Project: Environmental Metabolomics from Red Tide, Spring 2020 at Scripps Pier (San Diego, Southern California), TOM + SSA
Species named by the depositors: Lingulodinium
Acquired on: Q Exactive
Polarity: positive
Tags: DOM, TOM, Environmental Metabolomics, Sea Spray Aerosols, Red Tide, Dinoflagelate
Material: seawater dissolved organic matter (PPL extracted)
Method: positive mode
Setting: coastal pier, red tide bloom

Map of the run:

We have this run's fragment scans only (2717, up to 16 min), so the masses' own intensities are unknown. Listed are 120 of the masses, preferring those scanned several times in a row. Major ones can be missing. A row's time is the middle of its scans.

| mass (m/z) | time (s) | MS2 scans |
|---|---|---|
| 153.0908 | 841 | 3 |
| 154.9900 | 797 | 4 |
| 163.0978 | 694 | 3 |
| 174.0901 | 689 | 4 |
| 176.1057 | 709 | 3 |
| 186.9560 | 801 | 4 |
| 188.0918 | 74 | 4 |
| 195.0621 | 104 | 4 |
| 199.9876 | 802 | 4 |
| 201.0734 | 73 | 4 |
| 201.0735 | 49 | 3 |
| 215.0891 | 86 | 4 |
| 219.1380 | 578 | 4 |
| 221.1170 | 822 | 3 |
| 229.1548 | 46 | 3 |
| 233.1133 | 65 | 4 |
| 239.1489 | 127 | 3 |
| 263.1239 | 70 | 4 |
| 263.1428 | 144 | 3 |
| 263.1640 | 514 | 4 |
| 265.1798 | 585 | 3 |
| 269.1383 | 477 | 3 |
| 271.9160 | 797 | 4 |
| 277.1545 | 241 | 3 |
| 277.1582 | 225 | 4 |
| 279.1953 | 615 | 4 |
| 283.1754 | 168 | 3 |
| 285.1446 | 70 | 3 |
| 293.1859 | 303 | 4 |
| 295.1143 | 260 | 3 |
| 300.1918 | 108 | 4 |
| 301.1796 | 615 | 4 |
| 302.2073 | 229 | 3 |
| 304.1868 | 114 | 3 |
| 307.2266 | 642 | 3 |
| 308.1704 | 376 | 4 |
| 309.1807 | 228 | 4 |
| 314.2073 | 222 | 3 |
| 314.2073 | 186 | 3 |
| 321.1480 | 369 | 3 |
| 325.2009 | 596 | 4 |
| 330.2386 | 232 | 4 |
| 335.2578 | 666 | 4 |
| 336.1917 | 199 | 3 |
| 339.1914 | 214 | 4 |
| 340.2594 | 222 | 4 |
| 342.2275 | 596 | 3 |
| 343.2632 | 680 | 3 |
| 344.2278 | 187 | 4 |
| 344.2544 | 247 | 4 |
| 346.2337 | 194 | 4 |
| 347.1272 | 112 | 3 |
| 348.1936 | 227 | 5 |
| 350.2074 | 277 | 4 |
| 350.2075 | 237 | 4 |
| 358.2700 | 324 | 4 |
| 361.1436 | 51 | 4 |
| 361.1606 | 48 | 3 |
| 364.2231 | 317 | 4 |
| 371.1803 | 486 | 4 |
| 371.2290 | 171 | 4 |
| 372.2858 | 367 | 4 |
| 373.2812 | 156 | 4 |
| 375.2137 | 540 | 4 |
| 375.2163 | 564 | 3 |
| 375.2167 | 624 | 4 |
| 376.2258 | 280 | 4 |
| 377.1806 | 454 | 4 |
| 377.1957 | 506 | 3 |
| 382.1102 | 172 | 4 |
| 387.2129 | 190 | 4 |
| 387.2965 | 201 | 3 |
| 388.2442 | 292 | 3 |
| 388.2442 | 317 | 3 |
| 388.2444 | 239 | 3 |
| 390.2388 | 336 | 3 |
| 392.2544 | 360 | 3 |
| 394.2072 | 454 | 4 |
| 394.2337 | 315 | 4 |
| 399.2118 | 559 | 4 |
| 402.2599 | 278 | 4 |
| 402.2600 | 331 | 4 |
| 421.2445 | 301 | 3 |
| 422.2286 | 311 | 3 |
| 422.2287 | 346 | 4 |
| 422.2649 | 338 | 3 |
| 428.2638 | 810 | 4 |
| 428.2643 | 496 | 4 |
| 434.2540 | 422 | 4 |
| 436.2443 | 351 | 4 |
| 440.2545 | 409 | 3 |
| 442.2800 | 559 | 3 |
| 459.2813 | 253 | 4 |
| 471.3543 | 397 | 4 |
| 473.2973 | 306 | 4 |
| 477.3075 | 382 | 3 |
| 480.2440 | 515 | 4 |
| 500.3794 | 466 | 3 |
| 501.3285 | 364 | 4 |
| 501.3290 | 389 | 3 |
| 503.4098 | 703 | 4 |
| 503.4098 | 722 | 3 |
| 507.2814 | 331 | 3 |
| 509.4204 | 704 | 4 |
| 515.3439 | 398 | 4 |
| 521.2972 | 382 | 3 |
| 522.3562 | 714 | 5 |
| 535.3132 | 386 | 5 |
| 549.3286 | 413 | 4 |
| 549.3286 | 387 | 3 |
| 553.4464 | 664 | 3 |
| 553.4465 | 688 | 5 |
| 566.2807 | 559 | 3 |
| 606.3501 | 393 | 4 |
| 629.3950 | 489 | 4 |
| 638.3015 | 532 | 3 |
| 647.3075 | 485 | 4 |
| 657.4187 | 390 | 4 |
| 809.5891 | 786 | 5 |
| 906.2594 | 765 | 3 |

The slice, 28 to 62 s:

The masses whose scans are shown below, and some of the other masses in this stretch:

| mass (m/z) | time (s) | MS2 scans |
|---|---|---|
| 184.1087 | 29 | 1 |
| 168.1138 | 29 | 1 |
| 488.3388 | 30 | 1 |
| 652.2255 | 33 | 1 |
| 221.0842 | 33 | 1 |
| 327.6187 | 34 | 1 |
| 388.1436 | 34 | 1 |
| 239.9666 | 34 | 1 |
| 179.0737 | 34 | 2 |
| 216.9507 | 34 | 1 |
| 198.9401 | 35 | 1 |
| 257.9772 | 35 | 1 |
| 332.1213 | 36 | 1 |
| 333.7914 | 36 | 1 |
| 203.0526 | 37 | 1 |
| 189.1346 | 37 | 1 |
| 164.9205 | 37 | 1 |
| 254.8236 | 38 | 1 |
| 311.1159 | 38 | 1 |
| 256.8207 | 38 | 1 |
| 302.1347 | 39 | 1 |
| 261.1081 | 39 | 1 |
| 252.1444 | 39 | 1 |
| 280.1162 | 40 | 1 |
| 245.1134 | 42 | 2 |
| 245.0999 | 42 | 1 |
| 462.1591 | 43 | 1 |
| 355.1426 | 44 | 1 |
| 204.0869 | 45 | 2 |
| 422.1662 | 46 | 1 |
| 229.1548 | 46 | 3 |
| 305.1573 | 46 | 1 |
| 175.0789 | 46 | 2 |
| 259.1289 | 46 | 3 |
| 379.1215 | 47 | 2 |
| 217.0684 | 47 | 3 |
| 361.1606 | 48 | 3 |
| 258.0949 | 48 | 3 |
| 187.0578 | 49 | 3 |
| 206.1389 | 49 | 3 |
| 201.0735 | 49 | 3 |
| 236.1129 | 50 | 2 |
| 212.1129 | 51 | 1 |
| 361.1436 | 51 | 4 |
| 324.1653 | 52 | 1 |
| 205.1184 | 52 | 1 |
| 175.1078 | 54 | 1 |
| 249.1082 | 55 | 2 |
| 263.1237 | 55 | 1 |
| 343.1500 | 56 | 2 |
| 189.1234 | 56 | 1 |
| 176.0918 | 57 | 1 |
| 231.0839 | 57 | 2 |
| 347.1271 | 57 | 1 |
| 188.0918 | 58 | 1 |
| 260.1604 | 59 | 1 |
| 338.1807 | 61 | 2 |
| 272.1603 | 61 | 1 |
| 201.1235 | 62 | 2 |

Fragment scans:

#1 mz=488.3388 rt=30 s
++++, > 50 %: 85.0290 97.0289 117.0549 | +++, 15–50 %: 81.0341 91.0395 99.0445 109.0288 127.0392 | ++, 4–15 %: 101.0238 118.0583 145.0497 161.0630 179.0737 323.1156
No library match. No confident formula. Small ions: 145.0497 C6H9O4+, 127.0392 C6H7O3+, 117.0549 C5H9O3+, 109.0288 C6H5O2+, 101.0238 C4H5O3+, 99.0445 C5H7O2+, 97.0289 C5H5O2+, 91.0395 C3H7O3+, 85.0290 C4H5O2+.

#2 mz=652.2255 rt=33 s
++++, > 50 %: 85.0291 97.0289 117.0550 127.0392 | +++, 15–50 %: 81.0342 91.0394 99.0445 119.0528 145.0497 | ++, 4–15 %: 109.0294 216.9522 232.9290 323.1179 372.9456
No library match. No confident formula. Small ions: 145.0497 C6H9O4+, 127.0392 C6H7O3+, 117.0550 C5H9O3+, 99.0445 C5H7O2+, 97.0289 C5H5O2+, 91.0394 C3H7O3+.

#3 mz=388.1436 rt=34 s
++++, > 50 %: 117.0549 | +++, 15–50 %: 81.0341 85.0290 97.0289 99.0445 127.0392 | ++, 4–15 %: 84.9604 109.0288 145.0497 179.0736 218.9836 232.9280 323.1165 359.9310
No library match. Candidate ion formulas, none certain: C13H26NO12+ 0.13. Small ions: 145.0497 C6H9O4+, 127.0392 C6H7O3+, 117.0549 C5H9O3+, 109.0288 C6H5O2+, 99.0445 C5H7O2+, 97.0289 C5H5O2+, 85.0290 C4H5O2+, 81.0341 C5H5O+.

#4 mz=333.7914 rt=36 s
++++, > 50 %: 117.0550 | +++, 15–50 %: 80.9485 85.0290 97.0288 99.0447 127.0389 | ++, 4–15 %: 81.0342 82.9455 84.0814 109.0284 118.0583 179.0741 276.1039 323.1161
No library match. No confident formula. Small ions: 127.0389 C6H7O3+, 117.0550 C5H9O3+, 109.0284 C6H5O2+, 99.0447 C5H7O2+, 97.0288 C5H5O2+, 85.0290 C4H5O2+, 84.0814 C5H10N+.

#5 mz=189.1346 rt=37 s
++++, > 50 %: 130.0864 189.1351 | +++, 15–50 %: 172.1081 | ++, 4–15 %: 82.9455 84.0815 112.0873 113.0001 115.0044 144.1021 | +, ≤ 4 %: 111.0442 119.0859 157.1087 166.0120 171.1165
Likely formula C7H16N4O2 ([M+H]+, ion C7H17N4O2+).
Peak assignments: 84.0815: C5H10N+ loss of C2H7N3O2; 112.0873: C5H10N3+ loss of C2H7NO2; 130.0864: C6H12NO2+ loss of CH5N3; 172.1081: C7H14N3O2+ loss of NH3; 189.1351: precursor

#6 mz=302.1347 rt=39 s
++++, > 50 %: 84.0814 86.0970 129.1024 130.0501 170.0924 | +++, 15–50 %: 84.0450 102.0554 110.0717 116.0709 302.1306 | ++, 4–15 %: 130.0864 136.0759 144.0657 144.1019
Likely formula C12H19N3O6 ([M+H]+, ion C12H20N3O6+). Class: Carboxylic acids and derivatives.
Peak assignments: 84.0450: C4H6NO+; 84.0814: C5H10N+; 86.0970: C5H12N+; 102.0554: C4H8NO2+; 110.0717: C5H8N3+ loss of C7H12O6; 116.0709: C5H10NO2+ loss of C7H10N2O4; 129.1024: C6H13N2O+ loss of C6H7NO5; 130.0501: C5H8NO3+ loss of C7H12N2O3; 130.0864: C6H12NO2+ loss of C6H8N2O4; 136.0759: C8H10NO+ loss of C4H10N2O5; 144.0657: C6H10NO3+ loss of C6H10N2O3; 144.1019: C7H14NO2+ loss of C5H6N2O4; 170.0924: C7H12N3O2+ loss of C5H8O4

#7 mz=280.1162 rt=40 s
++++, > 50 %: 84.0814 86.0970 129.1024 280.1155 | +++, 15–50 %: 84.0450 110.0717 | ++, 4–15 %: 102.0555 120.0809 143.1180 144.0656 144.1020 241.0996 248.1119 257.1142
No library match. No confident formula. Small ions: 144.1020 C7H14NO2+, 144.0656 C6H10NO3+, 143.1180 C7H15N2O+, 129.1024 C6H13N2O+, 110.0717 C5H8N3+, 102.0555 C4H8NO2+, 86.0970 C5H12N+, 84.0814 C5H10N+, 84.0450 C4H6NO+. Often a marker: 110.0717 (histidine immonium), 86.0970 (leucine or isoleucine immonium), 84.0814 (lysine or pipecolate immonium); isomers are possible.

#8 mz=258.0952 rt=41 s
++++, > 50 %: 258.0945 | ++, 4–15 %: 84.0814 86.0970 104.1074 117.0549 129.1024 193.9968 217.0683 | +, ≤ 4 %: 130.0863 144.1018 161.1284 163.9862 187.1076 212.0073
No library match. Candidate ion formulas, none certain: C15H16NOS+ 0.16. Small ions: 144.1018 C7H14NO2+, 130.0863 C6H12NO2+, 117.0549 C5H9O3+, 104.1074 C5H14NO+, 86.0970 C5H12N+, 84.0814 C5H10N+. Often a marker: 104.1074 (choline), 84.0814 (lysine or pipecolate immonium); isomers are possible.

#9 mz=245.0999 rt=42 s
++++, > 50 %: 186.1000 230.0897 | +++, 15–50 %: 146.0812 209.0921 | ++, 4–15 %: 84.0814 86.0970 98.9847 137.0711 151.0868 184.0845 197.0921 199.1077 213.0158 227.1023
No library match. No confident formula. Small ions: 151.0868 C8H11N2O+, 137.0711 C7H9N2O+, 86.0970 C5H12N+, 84.0814 C5H10N+.

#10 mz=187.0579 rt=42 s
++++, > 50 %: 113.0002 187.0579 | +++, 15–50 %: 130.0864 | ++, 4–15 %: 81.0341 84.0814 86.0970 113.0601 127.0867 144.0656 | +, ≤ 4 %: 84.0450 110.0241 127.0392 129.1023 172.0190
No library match. No confident formula.

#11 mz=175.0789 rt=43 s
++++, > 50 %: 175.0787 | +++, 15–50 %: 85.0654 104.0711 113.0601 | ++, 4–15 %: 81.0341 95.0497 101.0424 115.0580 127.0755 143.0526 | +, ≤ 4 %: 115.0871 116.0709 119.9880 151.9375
Tentative composition C8H15O2S+.
Peak assignments: 81.0341: C5H5O+; 85.0654: C5H9O+ loss of C3H6OS; 95.0497: C6H7O+; 101.0424: C5H9S+ loss of C3H6O2; 113.0601: C6H9O2+ loss of C2H6S; 115.0580: C6H11S+ loss of C2H4O2; 127.0755: C7H11O2+ loss of CH4S; 143.0526: C7H11OS+ loss of CH4O; 175.0787: precursor

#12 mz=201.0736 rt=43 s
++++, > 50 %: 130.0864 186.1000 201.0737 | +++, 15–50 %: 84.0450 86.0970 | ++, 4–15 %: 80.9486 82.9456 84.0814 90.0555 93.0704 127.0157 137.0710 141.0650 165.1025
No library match. No confident formula. Small ions: 137.0710 C7H9N2O+, 90.0555 C3H8NO2+, 84.0450 C4H6NO+. Often a marker: 84.0450 (glutamate or glutamine fragment); isomers are possible.

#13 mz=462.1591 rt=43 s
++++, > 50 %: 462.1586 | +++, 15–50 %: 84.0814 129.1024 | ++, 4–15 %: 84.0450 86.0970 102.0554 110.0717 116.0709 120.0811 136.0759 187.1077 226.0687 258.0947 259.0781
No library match. Candidate ion formulas, none certain: C24H24N5O3S+ 0.59. The first would be C24H23N5O3S as [M+H]+. If C24H24N5O3S+: assigned ions: 259.0781 C15H15O2S+, 258.0947 C15H16NOS+, 226.0687 C14H12NS+, 187.1077 C8H15N2O3+, 136.0759 C8H10NO+, 129.1024 C6H13N2O+, 116.0709 C5H10NO2+, 110.0717 C5H8N3+, 102.0554 C4H8NO2+, 86.0970 C5H12N+, 84.0814 C5H10N+, 84.0450 C4H6NO+.

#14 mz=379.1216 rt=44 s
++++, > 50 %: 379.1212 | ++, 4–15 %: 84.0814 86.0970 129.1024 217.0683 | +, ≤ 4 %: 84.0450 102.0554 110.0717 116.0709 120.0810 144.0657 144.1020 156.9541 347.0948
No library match. No confident formula. Neutral losses: CH4O to 347.0948, C6H10O5 to 217.0683. Small ions: 144.1020 C7H14NO2+, 144.0657 C6H10NO3+, 129.1024 C6H13N2O+, 116.0709 C5H10NO2+, 110.0717 C5H8N3+, 102.0554 C4H8NO2+, 86.0970 C5H12N+, 84.0814 C5H10N+, 84.0450 C4H6NO+. Often a marker: 110.0717 (histidine immonium), 86.0970 (leucine or isoleucine immonium), 84.0814 (lysine or pipecolate immonium); isomers are possible.

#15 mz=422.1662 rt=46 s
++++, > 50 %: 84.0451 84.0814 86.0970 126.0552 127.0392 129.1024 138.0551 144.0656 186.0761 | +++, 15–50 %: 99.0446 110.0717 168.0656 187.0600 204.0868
Tentative composition C17H28NO11+.
Peak assignments: 84.0451: C4H6NO+; 84.0814: C5H10N+; 86.0970: C5H12N+; 99.0446: C5H7O2+; 126.0552: C6H8NO2+; 127.0392: C6H7O3+; 138.0551: C7H8NO2+; 144.0656: C6H10NO3+; 168.0656: C8H10NO3+; 186.0761: C8H12NO4+; 187.0600: C8H11O5+; 204.0868: C8H14NO5+

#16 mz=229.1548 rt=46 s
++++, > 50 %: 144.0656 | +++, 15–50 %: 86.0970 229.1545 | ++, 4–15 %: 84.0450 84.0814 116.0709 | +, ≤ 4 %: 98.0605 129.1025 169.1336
Likely formula C11H20N2O3 ([M+H]+, ion C11H21N2O3+).
Peak assignments: 84.0450: C4H6NO+ loss of C7H15NO2; 84.0814: C5H10N+ loss of C6H11NO3; 86.0970: C5H12N+ loss of C6H9NO3; 116.0709: C5H10NO2+ loss of C6H11NO; 144.0656: C6H10NO3+ loss of C5H11N; 229.1545: precursor

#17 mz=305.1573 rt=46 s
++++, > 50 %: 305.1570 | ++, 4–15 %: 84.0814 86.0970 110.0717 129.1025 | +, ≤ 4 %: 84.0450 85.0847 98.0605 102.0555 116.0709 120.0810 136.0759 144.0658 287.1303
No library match. No confident formula. Small ions: 144.0658 C6H10NO3+, 136.0759 C8H10NO+, 129.1025 C6H13N2O+, 116.0709 C5H10NO2+, 110.0717 C5H8N3+, 102.0555 C4H8NO2+, 98.0605 C5H8NO+, 86.0970 C5H12N+, 84.0814 C5H10N+, 84.0450 C4H6NO+. Often a marker: 136.0759 (tyrosine immonium), 110.0717 (histidine immonium), 86.0970 (leucine or isoleucine immonium); isomers are possible.

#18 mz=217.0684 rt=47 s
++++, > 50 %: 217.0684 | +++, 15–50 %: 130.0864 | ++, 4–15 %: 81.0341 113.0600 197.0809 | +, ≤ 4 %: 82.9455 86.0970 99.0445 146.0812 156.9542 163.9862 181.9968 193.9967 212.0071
Tentative composition C7H14NaO6+. This scan alone may not settle the call.

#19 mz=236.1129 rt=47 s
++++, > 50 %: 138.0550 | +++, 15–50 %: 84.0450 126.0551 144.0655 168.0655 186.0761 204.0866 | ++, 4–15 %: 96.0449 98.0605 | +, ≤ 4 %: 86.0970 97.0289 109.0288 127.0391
Methyl 2-acetamido-2-deoxy-beta-D-glucopyranoside, C9H17NO6, [M+H]+, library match (level 2). SMILES COC1OC(CO)C(O)C(O)C1NC(C)=O No standard was run, so an isomer is possible.
Peak assignments: 84.0450: C4H6NO+ loss of C5H12O5; 96.0449: C5H6NO+; 126.0551: C6H8NO2+; 138.0550: C7H8NO2+; 144.0655: C6H10NO3+ loss of C3H8O3; 168.0655: C8H10NO3+; 186.0761: C8H12NO4+; 204.0866: C8H14NO5+ HexNAc oxonium

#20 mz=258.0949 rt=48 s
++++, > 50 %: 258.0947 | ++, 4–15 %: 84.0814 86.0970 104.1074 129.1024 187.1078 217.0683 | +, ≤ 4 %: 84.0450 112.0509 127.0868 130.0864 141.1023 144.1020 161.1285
Comes out with scan 19, and together they fit one molecule, C9H17NO6, as [M+H]+ there and [M+Na]+ here. That would make the ion C9H17NNaO6+.
Peak assignments: 84.0450: C4H6NO+ loss of C5H11NaO5; 84.0814: C5H10N+ loss of C4H7NaO6; 86.0970: C5H12N+ loss of C4H5NaO6; 104.1074: C5H14NO+ loss of C4H3NaO5; 130.0864: C6H12NO2+ loss of C3H5NaO4; 144.1020: C7H14NO2+ loss of C2H3NaO4; 217.0683: C7H14NaO6+ loss of C2H3N; 258.0947: precursor

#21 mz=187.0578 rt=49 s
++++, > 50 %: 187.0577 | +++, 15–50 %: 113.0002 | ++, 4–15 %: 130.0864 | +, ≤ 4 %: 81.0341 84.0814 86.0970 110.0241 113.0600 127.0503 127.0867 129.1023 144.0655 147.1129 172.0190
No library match. No confident formula.

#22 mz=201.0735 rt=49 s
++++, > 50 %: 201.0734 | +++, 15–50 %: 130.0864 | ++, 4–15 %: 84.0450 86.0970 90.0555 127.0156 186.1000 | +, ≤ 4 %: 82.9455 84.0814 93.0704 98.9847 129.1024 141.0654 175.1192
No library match. No confident formula. Small ions: 90.0555 C3H8NO2+, 84.0450 C4H6NO+. Often a marker: 84.0450 (glutamate or glutamine fragment); isomers are possible.

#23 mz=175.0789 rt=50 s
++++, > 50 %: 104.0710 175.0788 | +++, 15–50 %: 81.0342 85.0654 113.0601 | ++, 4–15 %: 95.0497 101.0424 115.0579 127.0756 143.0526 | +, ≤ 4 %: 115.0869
Tentative composition C8H15O2S+.
Peak assignments: 81.0342: C5H5O+; 85.0654: C5H9O+ loss of C3H6OS; 95.0497: C6H7O+; 101.0424: C5H9S+ loss of C3H6O2; 113.0601: C6H9O2+ loss of C2H6S; 115.0579: C6H11S+ loss of C2H4O2; 127.0756: C7H11O2+ loss of CH4S; 143.0526: C7H11OS+ loss of CH4O; 175.0788: precursor

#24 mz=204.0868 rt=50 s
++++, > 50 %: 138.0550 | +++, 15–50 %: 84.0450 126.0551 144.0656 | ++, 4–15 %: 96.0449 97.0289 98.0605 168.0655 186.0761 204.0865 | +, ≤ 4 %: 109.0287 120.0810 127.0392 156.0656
Ion formula C8H14NO5+; adduct and structure open. May be an in-source fragment.
Peak assignments: 84.0450: C4H6NO+ loss of C4H8O4; 96.0449: C5H6NO+ loss of C3H8O4; 97.0289: C5H5O2+ loss of C3H9NO3; 98.0605: C5H8NO+ loss of C3H6O4; 126.0551: C6H8NO2+ loss of C2H6O3; 138.0550: C7H8NO2+; 144.0656: C6H10NO3+ loss of C2H4O2; 168.0655: C8H10NO3+ loss of 2 H2O; 186.0761: C8H12NO4+ loss of H2O; 204.0865: precursor

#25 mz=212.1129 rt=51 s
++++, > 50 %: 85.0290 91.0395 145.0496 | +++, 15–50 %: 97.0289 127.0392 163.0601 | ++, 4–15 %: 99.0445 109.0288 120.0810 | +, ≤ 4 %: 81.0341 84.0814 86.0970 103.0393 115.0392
Likely formula C7H14O6 ([M+NH4]+, ion C7H18NO6+). Class: Organooxygen compounds.
Candidates for C7H14O6 [M+NH4]+, with the chance of each: 0.26 Methyl beta-galactoside, COC1OC(CO)C(O)C(O)C1O; 0.11 1-(5-hydroxy-4-methoxy-1,3-dioxan-2-yl)ethane-1,2-diol, COC1OC(C(O)CO)OCC1O; 0.63 none of these
Peak assignments: 85.0290: C4H5O2+; 91.0395: C3H7O3+ loss of C4H11NO3; 97.0289: C5H5O2+; 99.0445: C5H7O2+; 109.0288: C6H5O2+; 127.0392: C6H7O3+; 145.0496: C6H9O4+; 163.0601: C6H11O5+

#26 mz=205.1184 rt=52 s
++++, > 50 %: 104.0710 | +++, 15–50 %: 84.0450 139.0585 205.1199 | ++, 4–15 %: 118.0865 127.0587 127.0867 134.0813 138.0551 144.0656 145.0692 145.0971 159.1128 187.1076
Likely formula C8H16N2O4 ([M+H]+, ion C8H17N2O4+).
Peak assignments: 84.0450: C4H6NO+ loss of C4H11NO3; 104.0710: C4H10NO2+ loss of C4H7NO2; 118.0865: C5H12NO2+ loss of C3H5NO2; 127.0867: C6H11N2O+ loss of C2H6O3; 134.0813: C5H12NO3+ loss of C3H5NO; 138.0551: C7H8NO2+; 144.0656: C6H10NO3+ loss of C2H7NO; 145.0971: C6H13N2O2+ loss of C2H4O2; 159.1128: C7H15N2O2+ loss of CH2O2; 187.1076: C8H15N2O3+ loss of H2O; 205.1199: precursor

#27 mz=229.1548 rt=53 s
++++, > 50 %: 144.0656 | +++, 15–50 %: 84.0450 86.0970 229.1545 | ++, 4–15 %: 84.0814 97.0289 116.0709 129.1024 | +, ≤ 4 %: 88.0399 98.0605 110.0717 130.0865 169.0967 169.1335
Likely formula C11H20N2O3 ([M+H]+, ion C11H21N2O3+).
Peak assignments: 84.0450: C4H6NO+ loss of C7H15NO2; 84.0814: C5H10N+ loss of C6H11NO3; 86.0970: C5H12N+ loss of C6H9NO3; 97.0289: C5H5O2+ loss of C6H16N2O; 116.0709: C5H10NO2+ loss of C6H11NO; 129.1024: C6H13N2O+ loss of C5H8O2; 144.0656: C6H10NO3+ loss of C5H11N; 229.1545: precursor

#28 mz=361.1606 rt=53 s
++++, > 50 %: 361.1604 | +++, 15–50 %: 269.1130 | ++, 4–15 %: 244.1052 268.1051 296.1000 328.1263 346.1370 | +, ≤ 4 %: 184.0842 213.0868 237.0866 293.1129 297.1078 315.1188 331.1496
Likely formula C15H24N2O8 ([M+H]+, ion C15H25N2O8+).
Peak assignments: 184.0842: C8H12N2O3+•; 213.0868: C9H13N2O4+ loss of C6H12O4; 244.1052: C10H16N2O5+•; 268.1051: C12H16N2O5+•; 269.1130: C12H17N2O5+ loss of C3H8O3; 293.1129: C14H17N2O5+; 296.1000: C13H16N2O6+•; 297.1078: C13H17N2O6+; 315.1188: C13H19N2O7+ loss of C2H6O; 328.1263: C14H20N2O7+•; 331.1496: C14H23N2O7+ loss of CH2O; 346.1370: C14H22N2O8+•; 361.1604: precursor

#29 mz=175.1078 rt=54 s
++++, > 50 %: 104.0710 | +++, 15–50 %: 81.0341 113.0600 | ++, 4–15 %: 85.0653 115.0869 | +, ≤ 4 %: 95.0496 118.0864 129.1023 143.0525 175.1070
Likely formula C7H14N2O3 ([M+H]+, ion C7H15N2O3+). Class: Carboxylic acids and derivatives.
Peak assignments: 81.0341: C5H5O+; 85.0653: C5H9O+ loss of C2H6N2O2; 104.0710: C4H10NO2+ loss of C3H5NO; 113.0600: C6H9O2+ loss of CH6N2O; 115.0869: C5H11N2O+ loss of C2H4O2; 175.1070: precursor

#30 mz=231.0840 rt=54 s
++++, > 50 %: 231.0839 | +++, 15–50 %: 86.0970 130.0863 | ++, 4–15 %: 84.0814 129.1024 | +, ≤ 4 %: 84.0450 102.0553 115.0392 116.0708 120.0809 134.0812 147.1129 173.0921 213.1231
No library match. No confident formula. Small ions: 173.0921 C7H13N2O3+, 102.0553 C4H8NO2+, 84.0814 C5H10N+, 84.0450 C4H6NO+. Often a marker: 84.0814 (lysine or pipecolate immonium); isomers are possible.

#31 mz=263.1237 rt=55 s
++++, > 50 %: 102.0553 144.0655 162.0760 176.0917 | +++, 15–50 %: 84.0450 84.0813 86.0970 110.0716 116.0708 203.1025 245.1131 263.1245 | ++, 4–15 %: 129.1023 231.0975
Likely formula C10H18N2O6 ([M+H]+, ion C10H19N2O6+).
Peak assignments: 84.0450: C4H6NO+ loss of C6H13NO5; 84.0813: C5H10N+ loss of C5H9NO6; 86.0970: C5H12N+ loss of C5H7NO6; 102.0553: C4H8NO2+ loss of C6H11NO4; 116.0708: C5H10NO2+ loss of C5H9NO4; 129.1023: C6H13N2O+ loss of C4H6O5; 144.0655: C6H10NO3+ loss of C4H9NO3; 162.0760: C6H12NO4+ loss of C4H7NO2; 176.0917: C7H14NO4+ loss of C3H5NO2; 203.1025: C8H15N2O4+ loss of C2H4O2; 231.0975: C9H15N2O5+ loss of CH4O; 245.1131: C10H17N2O5+ loss of H2O; 263.1245: precursor

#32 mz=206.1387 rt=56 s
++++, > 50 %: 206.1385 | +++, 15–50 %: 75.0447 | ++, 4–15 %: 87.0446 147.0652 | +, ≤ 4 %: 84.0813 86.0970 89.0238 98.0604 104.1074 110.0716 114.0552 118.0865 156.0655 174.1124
Ion formula C9H20NO4+; adduct and structure open.
Peak assignments: 75.0447: C3H7O2+ loss of C6H13NO2; 84.0813: C5H10N+ loss of C4H10O4; 86.0970: C5H12N+ loss of C4H8O4; 87.0446: C4H7O2+ loss of C5H13NO2; 89.0238: C3H5O3+ loss of C6H15NO; 98.0604: C5H8NO+; 104.1074: C5H14NO+ loss of C4H6O3; 118.0865: C5H12NO2+ loss of C4H8O2; 147.0652: C6H11O4+ loss of C3H9N; 174.1124: C8H16NO3+ loss of CH4O; 206.1385: precursor

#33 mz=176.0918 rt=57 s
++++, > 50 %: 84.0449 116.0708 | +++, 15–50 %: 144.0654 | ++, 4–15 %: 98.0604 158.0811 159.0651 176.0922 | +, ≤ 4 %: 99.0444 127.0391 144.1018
Ion formula C7H14NO4+; adduct and structure open.
Peak assignments: 84.0449: C4H6NO+ loss of C3H8O3; 98.0604: C5H8NO+ loss of C2H6O3; 116.0708: C5H10NO2+ loss of C2H4O2; 144.0654: C6H10NO3+ loss of CH4O; 158.0811: C7H12NO3+ loss of H2O; 159.0651: C7H11O4+ loss of NH3; 176.0922: precursor

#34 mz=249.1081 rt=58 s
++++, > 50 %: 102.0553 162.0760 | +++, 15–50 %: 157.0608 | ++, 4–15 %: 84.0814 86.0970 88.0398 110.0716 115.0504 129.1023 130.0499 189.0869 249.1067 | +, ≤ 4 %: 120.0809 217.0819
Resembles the [M+H]+ spectrum of 3-hydroxypentanoyl glutamic acid (CCC(O)CC(=O)NC(CCC(=O)O)C(=O)O, m/z 248.1129); the precursor differs by +N -CH. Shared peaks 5, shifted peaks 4. Formula C9H16N2O6, [M+H]+. Treat the relationship as a lead only.
Peak assignments: 88.0398: C3H6NO2+ loss of C6H11NO4; 102.0553: C4H8NO2+ loss of C5H9NO4; 130.0499: C5H8NO3+ loss of C4H9NO3; 157.0608: C6H9N2O3+ loss of C3H8O3; 162.0760: C6H12NO4+ loss of C3H5NO2; 189.0869: C7H13N2O4+ loss of C2H4O2; 217.0819: C8H13N2O5+ loss of CH4O; 249.1067: precursor

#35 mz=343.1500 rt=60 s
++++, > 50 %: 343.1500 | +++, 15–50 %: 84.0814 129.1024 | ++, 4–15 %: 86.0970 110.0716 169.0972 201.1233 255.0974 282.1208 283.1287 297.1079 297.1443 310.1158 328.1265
Likely formula C15H22N2O7 ([M+H]+, ion C15H23N2O7+). Class: Carboxylic acids and derivatives.
Candidates for C15H22N2O7 [M+H]+, with the chance of each: 0.10 COC1=C(N2CCCC2C(=O)O)CC(O)(CO)CC1=NCC(=O)O (in silico); 0.03 CC=C(N=C1CC(O)(CO)CC(NCC(=O)O)=C1OC)C(=O)OC (in silico); 0.87 none of these
Peak assignments: 84.0814: C5H10N+; 86.0970: C5H12N+; 129.1024: C6H13N2O+; 169.0972: C8H13N2O2+ loss of C7H10O5; 201.1233: C9H17N2O3+ loss of C6H6O4; 255.0974: C11H15N2O5+ loss of C4H8O2; 282.1208: C13H18N2O5+•; 283.1287: C13H19N2O5+ loss of C2H4O2; 297.1079: C13H17N2O6+ loss of C2H6O; 297.1443: C14H21N2O5+ loss of CH2O2; 310.1158: C14H18N2O6+•; 328.1265: C14H20N2O7+•; 343.1500: precursor

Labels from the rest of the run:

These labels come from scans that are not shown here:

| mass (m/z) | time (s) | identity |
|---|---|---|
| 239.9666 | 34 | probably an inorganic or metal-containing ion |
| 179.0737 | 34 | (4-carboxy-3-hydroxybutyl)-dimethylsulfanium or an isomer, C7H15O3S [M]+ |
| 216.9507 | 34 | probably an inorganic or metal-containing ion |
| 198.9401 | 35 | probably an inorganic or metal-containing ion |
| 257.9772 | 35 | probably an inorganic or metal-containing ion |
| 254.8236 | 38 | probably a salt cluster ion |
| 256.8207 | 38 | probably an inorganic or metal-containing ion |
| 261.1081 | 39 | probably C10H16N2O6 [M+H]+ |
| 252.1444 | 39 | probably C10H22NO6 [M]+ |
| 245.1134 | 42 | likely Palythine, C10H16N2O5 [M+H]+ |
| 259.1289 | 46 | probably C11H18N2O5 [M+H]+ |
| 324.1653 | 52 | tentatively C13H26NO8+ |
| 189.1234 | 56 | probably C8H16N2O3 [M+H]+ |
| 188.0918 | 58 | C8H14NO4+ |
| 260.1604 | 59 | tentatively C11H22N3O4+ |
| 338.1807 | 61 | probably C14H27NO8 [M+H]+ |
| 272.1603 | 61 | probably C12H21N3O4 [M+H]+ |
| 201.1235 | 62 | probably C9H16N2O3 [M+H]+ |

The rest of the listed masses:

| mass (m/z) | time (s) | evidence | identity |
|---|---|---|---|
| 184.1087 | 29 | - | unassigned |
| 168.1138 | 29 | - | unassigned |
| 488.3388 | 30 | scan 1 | unassigned |
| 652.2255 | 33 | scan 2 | unassigned |
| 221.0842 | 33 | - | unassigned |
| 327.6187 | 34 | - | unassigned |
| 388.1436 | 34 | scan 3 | unassigned |
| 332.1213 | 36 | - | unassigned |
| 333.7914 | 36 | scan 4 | unassigned |
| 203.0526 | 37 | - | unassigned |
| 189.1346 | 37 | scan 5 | probably C7H16N4O2 [M+H]+ |
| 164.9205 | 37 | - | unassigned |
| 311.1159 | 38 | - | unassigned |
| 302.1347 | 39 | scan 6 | probably C12H19N3O6 [M+H]+ |
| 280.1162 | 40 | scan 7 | unassigned |
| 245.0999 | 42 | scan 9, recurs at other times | unassigned (perhaps background, or a peak's tail) |
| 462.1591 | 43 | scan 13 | unassigned |
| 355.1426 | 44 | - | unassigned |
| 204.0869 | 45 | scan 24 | C8H14NO5+ |
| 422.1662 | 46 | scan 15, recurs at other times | tentatively C17H28NO11+ (perhaps background, or a peak's tail) |
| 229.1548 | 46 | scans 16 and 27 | probably C11H20N2O3 [M+H]+ |
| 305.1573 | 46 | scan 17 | unassigned |
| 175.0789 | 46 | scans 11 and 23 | tentatively C8H15O2S+ |
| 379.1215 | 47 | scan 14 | unassigned |
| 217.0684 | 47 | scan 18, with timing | probably [M+Na]+ of the molecule that gives 212.1129 (C7H14O6) |
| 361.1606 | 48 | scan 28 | probably C15H24N2O8 [M+H]+ |
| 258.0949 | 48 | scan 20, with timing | probably [M+Na]+ of the molecule that gives 236.1129 (C9H17NO6) |
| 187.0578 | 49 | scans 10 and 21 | unassigned |
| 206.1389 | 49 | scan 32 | C9H20NO4+ |
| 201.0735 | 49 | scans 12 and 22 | unassigned |
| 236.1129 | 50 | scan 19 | putatively Methyl 2-acetamido-2-deoxy-beta-D-glucopyranoside, C9H17NO6 [M+H]+ |
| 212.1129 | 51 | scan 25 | probably C7H14O6 [M+NH4]+ |
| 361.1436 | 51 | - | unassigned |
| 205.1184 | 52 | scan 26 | probably C8H16N2O4 [M+H]+ |
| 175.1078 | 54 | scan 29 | probably C7H14N2O3 [M+H]+ |
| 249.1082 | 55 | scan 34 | probably C9H16N2O6 [M+H]+ |
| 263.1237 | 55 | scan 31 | probably C10H18N2O6 [M+H]+ |
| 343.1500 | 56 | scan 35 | probably C15H22N2O7 [M+H]+ |
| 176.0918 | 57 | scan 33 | C7H14NO4+ |
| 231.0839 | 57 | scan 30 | unassigned |
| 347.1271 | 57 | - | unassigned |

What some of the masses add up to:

- At 50 s, 2 masses probably come from one molecule, putatively Methyl 2-acetamido-2-deoxy-beta-D-glucopyranoside (C9H17NO6): 236.1129 [M+H]+ and 258.0949 [M+Na]+.
- At 51 s, 2 masses probably come from one molecule, C7H14O6: 212.1129 [M+NH4]+ and 217.0684 [M+Na]+.